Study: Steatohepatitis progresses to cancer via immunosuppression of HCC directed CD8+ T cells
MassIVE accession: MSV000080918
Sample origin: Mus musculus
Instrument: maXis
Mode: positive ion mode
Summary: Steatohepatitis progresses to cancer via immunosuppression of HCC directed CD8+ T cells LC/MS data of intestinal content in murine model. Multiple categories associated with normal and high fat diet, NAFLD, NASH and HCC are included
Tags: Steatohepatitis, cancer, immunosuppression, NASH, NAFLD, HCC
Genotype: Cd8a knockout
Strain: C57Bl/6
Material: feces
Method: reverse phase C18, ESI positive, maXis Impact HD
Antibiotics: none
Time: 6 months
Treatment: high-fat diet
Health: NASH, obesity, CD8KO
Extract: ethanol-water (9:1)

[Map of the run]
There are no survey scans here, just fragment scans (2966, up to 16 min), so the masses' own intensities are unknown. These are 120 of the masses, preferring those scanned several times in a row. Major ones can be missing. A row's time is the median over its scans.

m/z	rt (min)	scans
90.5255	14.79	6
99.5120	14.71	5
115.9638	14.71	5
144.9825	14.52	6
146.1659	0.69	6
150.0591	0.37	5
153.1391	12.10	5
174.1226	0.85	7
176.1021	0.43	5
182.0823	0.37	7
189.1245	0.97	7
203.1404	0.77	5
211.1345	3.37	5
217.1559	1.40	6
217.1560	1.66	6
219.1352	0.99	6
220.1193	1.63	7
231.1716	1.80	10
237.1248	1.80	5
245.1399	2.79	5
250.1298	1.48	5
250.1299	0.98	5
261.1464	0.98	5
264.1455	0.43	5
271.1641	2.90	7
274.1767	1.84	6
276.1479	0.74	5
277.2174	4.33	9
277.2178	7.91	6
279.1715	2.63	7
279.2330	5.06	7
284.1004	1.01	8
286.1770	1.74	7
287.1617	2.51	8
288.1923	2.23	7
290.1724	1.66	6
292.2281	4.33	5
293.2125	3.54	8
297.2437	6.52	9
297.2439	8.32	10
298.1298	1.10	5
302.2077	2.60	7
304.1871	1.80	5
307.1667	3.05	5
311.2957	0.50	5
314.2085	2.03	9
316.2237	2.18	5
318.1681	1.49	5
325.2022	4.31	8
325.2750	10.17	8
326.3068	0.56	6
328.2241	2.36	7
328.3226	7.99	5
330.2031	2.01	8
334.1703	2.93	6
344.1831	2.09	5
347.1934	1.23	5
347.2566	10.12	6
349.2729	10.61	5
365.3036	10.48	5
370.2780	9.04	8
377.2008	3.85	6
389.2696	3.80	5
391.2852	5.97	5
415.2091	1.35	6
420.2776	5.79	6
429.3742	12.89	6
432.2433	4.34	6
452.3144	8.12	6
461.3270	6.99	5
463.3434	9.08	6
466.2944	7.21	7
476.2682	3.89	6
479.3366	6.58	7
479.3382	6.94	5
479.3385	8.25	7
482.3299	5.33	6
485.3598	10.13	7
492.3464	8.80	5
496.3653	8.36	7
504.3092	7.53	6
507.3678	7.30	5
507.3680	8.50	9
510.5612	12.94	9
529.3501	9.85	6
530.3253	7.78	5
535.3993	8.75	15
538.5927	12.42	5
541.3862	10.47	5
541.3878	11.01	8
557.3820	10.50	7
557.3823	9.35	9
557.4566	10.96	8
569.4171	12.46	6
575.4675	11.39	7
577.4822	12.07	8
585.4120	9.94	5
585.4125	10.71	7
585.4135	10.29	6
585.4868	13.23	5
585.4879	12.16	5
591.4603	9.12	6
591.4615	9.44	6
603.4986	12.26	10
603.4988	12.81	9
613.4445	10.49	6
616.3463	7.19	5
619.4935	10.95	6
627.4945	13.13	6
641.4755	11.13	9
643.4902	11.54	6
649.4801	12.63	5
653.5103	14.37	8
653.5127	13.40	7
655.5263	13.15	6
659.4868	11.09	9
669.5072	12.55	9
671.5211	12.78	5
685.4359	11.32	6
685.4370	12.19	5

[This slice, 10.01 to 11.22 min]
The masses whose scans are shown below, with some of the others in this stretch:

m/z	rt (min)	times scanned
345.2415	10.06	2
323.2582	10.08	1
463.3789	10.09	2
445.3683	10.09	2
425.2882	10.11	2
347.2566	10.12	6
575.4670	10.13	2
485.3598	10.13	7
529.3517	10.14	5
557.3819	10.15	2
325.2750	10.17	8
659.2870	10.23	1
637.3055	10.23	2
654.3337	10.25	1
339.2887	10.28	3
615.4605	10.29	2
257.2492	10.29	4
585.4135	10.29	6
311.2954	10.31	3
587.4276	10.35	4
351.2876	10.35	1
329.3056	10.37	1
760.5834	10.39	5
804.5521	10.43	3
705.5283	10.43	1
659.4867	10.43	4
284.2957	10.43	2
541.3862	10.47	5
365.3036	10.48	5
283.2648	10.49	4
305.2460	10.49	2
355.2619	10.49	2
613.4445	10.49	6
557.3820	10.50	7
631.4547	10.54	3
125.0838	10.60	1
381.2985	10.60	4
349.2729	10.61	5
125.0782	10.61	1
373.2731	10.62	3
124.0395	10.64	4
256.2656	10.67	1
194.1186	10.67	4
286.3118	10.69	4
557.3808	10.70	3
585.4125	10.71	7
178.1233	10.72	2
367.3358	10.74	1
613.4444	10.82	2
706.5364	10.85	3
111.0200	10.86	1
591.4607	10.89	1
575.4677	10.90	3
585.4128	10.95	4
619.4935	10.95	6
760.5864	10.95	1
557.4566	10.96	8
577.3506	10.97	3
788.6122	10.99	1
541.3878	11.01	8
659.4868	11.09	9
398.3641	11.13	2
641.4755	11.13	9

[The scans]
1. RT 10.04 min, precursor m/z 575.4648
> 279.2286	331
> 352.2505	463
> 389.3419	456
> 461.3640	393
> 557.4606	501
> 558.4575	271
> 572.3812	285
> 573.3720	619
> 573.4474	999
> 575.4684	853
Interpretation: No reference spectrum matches. No confident formula.

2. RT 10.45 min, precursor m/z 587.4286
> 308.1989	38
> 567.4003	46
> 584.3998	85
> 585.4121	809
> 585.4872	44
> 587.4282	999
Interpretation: Ion formula probably C34H60NaO6+. This scan alone may not settle the call.

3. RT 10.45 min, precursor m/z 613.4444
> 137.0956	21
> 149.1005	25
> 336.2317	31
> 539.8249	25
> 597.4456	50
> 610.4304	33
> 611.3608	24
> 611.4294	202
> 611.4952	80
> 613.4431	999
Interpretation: Ion formula probably C36H62NaO6+. This ion alone may not settle the call.

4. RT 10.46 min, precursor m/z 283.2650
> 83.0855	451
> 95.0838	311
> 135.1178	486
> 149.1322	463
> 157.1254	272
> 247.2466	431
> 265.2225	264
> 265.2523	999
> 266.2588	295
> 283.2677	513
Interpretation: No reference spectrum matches. No confident formula. Mass differences fit H2O to 265.2523. Fragments with one fitting formula: 83.0855 C6H11+.

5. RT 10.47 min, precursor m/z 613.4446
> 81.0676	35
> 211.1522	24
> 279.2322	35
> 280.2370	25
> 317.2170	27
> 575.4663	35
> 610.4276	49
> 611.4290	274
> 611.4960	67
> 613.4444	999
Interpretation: Ion formula probably C36H62NaO6+. This ion alone may not settle the call.

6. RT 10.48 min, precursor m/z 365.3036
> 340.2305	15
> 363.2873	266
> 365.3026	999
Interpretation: The ion is C21H42NaO3+. This ion alone may not settle the call.

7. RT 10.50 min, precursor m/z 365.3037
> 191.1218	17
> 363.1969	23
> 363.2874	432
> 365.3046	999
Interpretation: The ion is C21H42NaO3+. This ion alone may not settle the call.

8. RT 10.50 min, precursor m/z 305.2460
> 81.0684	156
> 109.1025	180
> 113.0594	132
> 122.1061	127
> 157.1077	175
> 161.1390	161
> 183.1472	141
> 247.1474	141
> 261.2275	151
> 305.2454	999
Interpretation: Ion formula probably C20H33O2+. This scan alone may not settle the call.

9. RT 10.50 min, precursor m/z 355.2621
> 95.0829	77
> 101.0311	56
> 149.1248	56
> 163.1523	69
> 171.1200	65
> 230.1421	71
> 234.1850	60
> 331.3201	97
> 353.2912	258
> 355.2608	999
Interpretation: The ion is C22H36NaO2+. This ion alone may not settle the call.

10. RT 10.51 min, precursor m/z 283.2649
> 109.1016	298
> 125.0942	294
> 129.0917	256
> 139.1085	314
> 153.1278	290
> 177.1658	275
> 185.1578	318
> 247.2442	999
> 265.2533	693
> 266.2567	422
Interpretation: Fragment formulas: 265.2533 C18H33O+, 247.2442 C18H31+, 109.1016 C8H13+. Ion C18H35O2+, likely [M+H]+ of C18H34O2; structure open. Likely class: Fatty Acyls.

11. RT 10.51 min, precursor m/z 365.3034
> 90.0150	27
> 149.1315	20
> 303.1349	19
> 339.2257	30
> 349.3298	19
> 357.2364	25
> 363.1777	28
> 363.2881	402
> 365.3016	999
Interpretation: The ion is C21H42NaO3+. This ion alone may not settle the call.

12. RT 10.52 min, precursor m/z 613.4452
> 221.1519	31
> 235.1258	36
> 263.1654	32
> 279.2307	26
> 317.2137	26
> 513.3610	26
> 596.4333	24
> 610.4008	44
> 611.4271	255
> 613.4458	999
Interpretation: Ion formula probably C36H62NaO6+. This ion alone may not settle the call.

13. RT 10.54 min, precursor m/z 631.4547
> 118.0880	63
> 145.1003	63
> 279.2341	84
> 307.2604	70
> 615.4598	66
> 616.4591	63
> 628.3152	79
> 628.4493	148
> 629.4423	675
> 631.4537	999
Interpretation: Ion formula probably C38H63O7+. This scan alone may not settle the call.

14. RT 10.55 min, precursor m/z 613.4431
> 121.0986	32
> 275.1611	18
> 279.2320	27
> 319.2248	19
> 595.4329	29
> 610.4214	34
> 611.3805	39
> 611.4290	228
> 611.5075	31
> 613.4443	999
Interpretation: The ion is C36H62NaO6+. This ion alone may not settle the call.

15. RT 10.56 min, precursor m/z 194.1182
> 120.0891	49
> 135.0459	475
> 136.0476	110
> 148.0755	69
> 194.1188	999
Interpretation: Ion C11H16NO2+, likely [M+H]+ of C11H15NO2; structure open.

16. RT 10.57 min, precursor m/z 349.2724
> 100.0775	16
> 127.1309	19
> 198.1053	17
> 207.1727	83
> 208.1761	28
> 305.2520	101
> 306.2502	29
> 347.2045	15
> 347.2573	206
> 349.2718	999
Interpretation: Ion formula probably C22H37O3+. This scan alone may not settle the call.

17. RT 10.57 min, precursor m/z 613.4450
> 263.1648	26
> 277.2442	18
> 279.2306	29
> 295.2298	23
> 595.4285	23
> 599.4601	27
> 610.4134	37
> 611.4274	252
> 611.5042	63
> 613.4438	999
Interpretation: Ion formula probably C38H61O6+. This scan alone may not settle the call.

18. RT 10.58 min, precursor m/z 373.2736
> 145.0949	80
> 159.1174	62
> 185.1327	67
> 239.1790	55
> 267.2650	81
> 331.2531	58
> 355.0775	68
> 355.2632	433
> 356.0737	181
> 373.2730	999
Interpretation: Assigned ions: 355.2632 C24H35O2+, 185.1327 C14H17+, 159.1174 C12H15+. Ion formula probably C24H37O3+.

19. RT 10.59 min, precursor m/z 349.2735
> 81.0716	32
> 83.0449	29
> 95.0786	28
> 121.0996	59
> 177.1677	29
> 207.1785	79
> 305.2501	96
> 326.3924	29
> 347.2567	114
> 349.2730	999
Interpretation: Fragment formulas: 305.2501 C20H33O2+, 121.0996 C9H13+, 81.0716 C6H9+. Ion formula probably C22H37O3+.

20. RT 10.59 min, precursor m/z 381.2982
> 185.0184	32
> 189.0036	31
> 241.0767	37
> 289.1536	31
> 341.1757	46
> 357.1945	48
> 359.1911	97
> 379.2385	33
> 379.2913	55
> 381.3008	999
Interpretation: Ion formula probably C21H42NaO4+. This scan alone may not settle the call.

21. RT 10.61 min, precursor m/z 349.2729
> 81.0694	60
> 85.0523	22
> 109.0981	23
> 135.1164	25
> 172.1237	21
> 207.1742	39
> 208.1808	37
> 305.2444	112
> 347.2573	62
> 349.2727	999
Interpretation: Fragments: 305.2444 C20H33O2+, 207.1742 C14H23O+, 135.1164 C10H15+, 81.0694 C6H9+. Ion formula probably C22H37O3+.
Possible structures for C22H36O3 [M+H]+ (probability): incensole acetate, CC(=O)OC1CCC(C)=CCCC(C)=CCC2(C(C)C)CCC1(C)O2: 0.20 | CC1OCC2(C)C(CCC3(C)C2CCC2CC4(C)CCC23CC4O)O1: 0.11 | CC1(O)CCC2(C)C(CCC3C2CCC2(C)C(C(=O)CO)CCC32)C1: 0.07 | not listed: 0.62

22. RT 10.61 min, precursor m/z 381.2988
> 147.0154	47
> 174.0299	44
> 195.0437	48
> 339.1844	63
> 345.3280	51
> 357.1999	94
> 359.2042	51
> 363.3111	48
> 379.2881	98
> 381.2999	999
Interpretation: Ion formula probably C21H42NaO4+. This scan alone may not settle the call.

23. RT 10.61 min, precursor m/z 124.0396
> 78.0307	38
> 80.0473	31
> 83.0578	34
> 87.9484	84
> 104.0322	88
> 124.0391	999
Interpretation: Ion formula probably C6H6NO2+.

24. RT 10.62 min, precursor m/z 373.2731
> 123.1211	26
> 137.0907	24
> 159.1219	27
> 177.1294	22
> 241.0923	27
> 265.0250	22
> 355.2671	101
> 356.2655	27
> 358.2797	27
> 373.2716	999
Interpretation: Ion formula probably C24H37O3+. This scan alone may not settle the call.

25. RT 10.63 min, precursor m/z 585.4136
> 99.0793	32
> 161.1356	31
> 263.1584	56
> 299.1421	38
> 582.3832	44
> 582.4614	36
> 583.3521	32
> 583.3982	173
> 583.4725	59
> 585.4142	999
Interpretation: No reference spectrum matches. No confident formula.

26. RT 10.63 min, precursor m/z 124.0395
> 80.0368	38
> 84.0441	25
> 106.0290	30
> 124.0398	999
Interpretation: Ion C6H6NO2+, likely [M+H]+ of C6H5NO2; structure open.
Possible structures for C6H5NO2 [M+H]+ (probability): 4-nitrosophenol, O=Nc1ccc(O)cc1: 0.12 | O=C1C(=O)N2C=CCC12 (in silico): 0.07 | not listed: 0.81

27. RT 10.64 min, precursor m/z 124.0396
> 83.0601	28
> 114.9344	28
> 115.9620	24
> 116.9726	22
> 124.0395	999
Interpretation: Ion formula probably C6H6NO2+.

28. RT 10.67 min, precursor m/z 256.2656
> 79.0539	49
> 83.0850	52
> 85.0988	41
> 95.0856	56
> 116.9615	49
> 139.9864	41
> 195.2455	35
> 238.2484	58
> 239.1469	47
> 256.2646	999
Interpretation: Ion formula probably C16H34NO+. This scan alone may not settle the call.

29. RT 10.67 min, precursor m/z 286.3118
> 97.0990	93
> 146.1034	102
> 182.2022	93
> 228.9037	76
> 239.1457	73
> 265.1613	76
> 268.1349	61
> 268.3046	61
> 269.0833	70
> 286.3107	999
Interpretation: Ion formula probably C18H40NO+. This scan alone may not settle the call.

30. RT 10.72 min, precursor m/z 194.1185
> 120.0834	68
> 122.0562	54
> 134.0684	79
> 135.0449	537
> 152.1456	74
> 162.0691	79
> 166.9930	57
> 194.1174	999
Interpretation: Ion formula probably C11H16NO2+.

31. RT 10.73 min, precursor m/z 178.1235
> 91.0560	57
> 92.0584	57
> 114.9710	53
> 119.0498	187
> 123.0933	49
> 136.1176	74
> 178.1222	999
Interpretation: Ion formula probably C11H16NO+.

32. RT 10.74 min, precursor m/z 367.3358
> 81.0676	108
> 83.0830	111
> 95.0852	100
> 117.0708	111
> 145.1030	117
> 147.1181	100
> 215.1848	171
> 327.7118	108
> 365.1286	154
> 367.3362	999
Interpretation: Ion formula probably C27H43+. This scan alone may not settle the call.

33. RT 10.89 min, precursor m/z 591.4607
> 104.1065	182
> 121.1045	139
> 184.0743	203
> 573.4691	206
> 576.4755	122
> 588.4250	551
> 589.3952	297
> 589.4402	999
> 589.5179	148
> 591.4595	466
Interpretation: Ion formula probably C36H63O6+. This scan alone may not settle the call. Much of the strong signal is not assigned to this ion.

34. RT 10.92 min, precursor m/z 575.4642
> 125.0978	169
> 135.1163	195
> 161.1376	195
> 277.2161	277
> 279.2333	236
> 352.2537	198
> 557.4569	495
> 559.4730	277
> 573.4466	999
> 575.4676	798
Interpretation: Ion formula probably C36H63O5+. This scan alone may not settle the call.

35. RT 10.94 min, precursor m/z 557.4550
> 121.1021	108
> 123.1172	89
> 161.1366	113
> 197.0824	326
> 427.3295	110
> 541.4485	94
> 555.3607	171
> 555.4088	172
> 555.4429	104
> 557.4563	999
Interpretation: Ion formula probably C36H61O4+. This scan alone may not settle the call.

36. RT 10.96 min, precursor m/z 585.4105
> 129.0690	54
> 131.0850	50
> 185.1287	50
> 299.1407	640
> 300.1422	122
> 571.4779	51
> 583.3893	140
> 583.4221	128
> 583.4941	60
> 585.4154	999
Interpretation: Ion formula probably C36H57O6+. This scan alone may not settle the call.
Possible structures for C36H56O6 [M+H]+ (probability): Bevirimat, C=C(C)C1CCC2(C(=O)O)CCC3(C)C(CCC4C5(C)CCC(OC(=O)CC(C)(C)C(=O)O)C(C)(C)C5CCC43C)C12: 0.16 | not listed: 0.84

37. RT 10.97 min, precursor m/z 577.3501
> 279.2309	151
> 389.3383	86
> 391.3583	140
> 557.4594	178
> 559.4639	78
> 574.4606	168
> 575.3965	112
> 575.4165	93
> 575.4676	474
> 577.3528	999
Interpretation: Ion formula probably C34H50NaO6+. This ion alone may not settle the call.

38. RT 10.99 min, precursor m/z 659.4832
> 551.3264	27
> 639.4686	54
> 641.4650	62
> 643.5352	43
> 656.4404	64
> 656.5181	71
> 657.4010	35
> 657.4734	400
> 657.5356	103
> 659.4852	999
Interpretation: Ion formula probably C40H67O7+. This scan alone may not settle the call.

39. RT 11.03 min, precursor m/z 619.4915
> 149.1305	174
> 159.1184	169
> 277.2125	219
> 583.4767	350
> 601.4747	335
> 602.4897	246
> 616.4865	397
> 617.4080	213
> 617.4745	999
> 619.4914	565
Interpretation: Assigned ions: 583.4767 C38H63O4+, 159.1184 C12H15+. Ion formula probably C38H67O6+.

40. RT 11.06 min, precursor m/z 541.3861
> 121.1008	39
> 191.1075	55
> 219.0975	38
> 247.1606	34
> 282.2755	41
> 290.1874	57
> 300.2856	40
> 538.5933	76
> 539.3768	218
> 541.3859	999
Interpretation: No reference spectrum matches. No confident formula.

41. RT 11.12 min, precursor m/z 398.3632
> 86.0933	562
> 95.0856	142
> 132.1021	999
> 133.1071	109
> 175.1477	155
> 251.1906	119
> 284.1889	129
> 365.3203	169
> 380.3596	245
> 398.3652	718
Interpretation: Fragment formulas: 175.1477 C13H19+, 132.1021 C6H14NO2+. Tentatively 4-methyl-2-(octadecanoylamino)pentanoic acid, CCCCCCCCCCCCCCCCCC(=O)NC(CC(C)C)C(=O)O or a related isomer (C24H47NO3, [M+H]+).

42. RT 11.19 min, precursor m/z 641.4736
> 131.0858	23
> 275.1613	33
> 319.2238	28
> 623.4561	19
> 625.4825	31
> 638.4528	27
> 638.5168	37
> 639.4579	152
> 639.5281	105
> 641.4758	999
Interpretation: Ion formula probably C40H65O6+. This scan alone may not settle the call.

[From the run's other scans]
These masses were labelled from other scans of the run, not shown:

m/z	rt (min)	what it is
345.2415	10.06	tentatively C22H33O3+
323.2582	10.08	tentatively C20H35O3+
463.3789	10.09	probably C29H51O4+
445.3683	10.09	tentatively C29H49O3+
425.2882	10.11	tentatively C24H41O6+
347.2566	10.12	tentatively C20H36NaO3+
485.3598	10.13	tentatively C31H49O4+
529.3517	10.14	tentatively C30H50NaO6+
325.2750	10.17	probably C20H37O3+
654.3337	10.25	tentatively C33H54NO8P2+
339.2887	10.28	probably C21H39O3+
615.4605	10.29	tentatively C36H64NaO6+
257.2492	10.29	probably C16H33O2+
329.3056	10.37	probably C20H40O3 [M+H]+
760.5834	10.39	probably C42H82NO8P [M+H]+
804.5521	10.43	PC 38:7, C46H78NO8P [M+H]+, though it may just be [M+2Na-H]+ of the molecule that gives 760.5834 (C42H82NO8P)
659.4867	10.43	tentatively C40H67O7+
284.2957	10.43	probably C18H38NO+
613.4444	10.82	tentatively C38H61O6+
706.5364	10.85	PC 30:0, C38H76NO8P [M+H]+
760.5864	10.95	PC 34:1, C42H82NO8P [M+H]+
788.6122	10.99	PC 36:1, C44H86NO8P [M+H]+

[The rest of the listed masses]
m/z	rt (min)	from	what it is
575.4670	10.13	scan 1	unknown
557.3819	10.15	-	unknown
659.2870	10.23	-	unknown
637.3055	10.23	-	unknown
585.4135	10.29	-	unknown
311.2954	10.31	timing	probably [M+H-H2O]+ of the molecule that gives 329.3056 (C20H40O3)
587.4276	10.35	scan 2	tentatively C34H60NaO6+
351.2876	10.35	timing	probably [M+Na]+ of the molecule that gives 329.3056 (C20H40O3)
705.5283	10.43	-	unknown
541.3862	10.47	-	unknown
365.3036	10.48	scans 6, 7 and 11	probably C21H42NaO3+
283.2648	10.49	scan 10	probably C18H34O2 [M+H]+
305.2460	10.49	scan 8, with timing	tentatively C20H33O2+, though it may just be [M+Na]+ of the molecule that gives 283.2648 (C18H34O2)
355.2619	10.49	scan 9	probably C22H36NaO2+
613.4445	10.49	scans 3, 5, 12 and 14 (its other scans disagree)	tentatively C36H62NaO6+
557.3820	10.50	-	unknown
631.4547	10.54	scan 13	tentatively C38H63O7+
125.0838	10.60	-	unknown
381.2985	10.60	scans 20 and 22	tentatively C21H42NaO4+
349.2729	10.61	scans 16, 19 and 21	tentatively C22H37O3+
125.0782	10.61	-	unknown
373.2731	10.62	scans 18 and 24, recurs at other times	tentatively C24H37O3+ (perhaps background, or a peak's tail)
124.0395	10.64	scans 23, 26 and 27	probably C6H5NO2 [M+H]+
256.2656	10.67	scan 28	tentatively C16H34NO+
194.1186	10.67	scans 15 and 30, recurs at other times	probably C11H15NO2 [M+H]+ (perhaps background, or a peak's tail)
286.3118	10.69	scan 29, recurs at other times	tentatively C18H40NO+ (perhaps background, or a peak's tail)
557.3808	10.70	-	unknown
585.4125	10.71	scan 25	unknown
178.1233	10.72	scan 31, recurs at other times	tentatively C11H16NO+ (perhaps background, or a peak's tail)
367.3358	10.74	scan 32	tentatively C27H43+
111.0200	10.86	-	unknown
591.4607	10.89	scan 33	tentatively C36H63O6+ (the spectrum may be mixed)
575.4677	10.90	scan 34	tentatively C36H63O5+
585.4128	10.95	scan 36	tentatively C36H57O6+
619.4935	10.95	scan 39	tentatively C38H67O6+
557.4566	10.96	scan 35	tentatively C36H61O4+
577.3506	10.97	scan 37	tentatively C34H50NaO6+
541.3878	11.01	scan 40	unknown
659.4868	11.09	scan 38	tentatively C40H67O7+
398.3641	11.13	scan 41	tentatively 4-methyl-2-(octadecanoylamino)pentanoic acid or an isomer, C24H47NO3 [M+H]+
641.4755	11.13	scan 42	tentatively C40H65O6+

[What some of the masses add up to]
- At 10.37 min, 3 masses probably come from one molecule, C20H40O3: 329.3056 [M+H]+, 351.2876 [M+Na]+ and 311.2954 [M+H-H2O]+.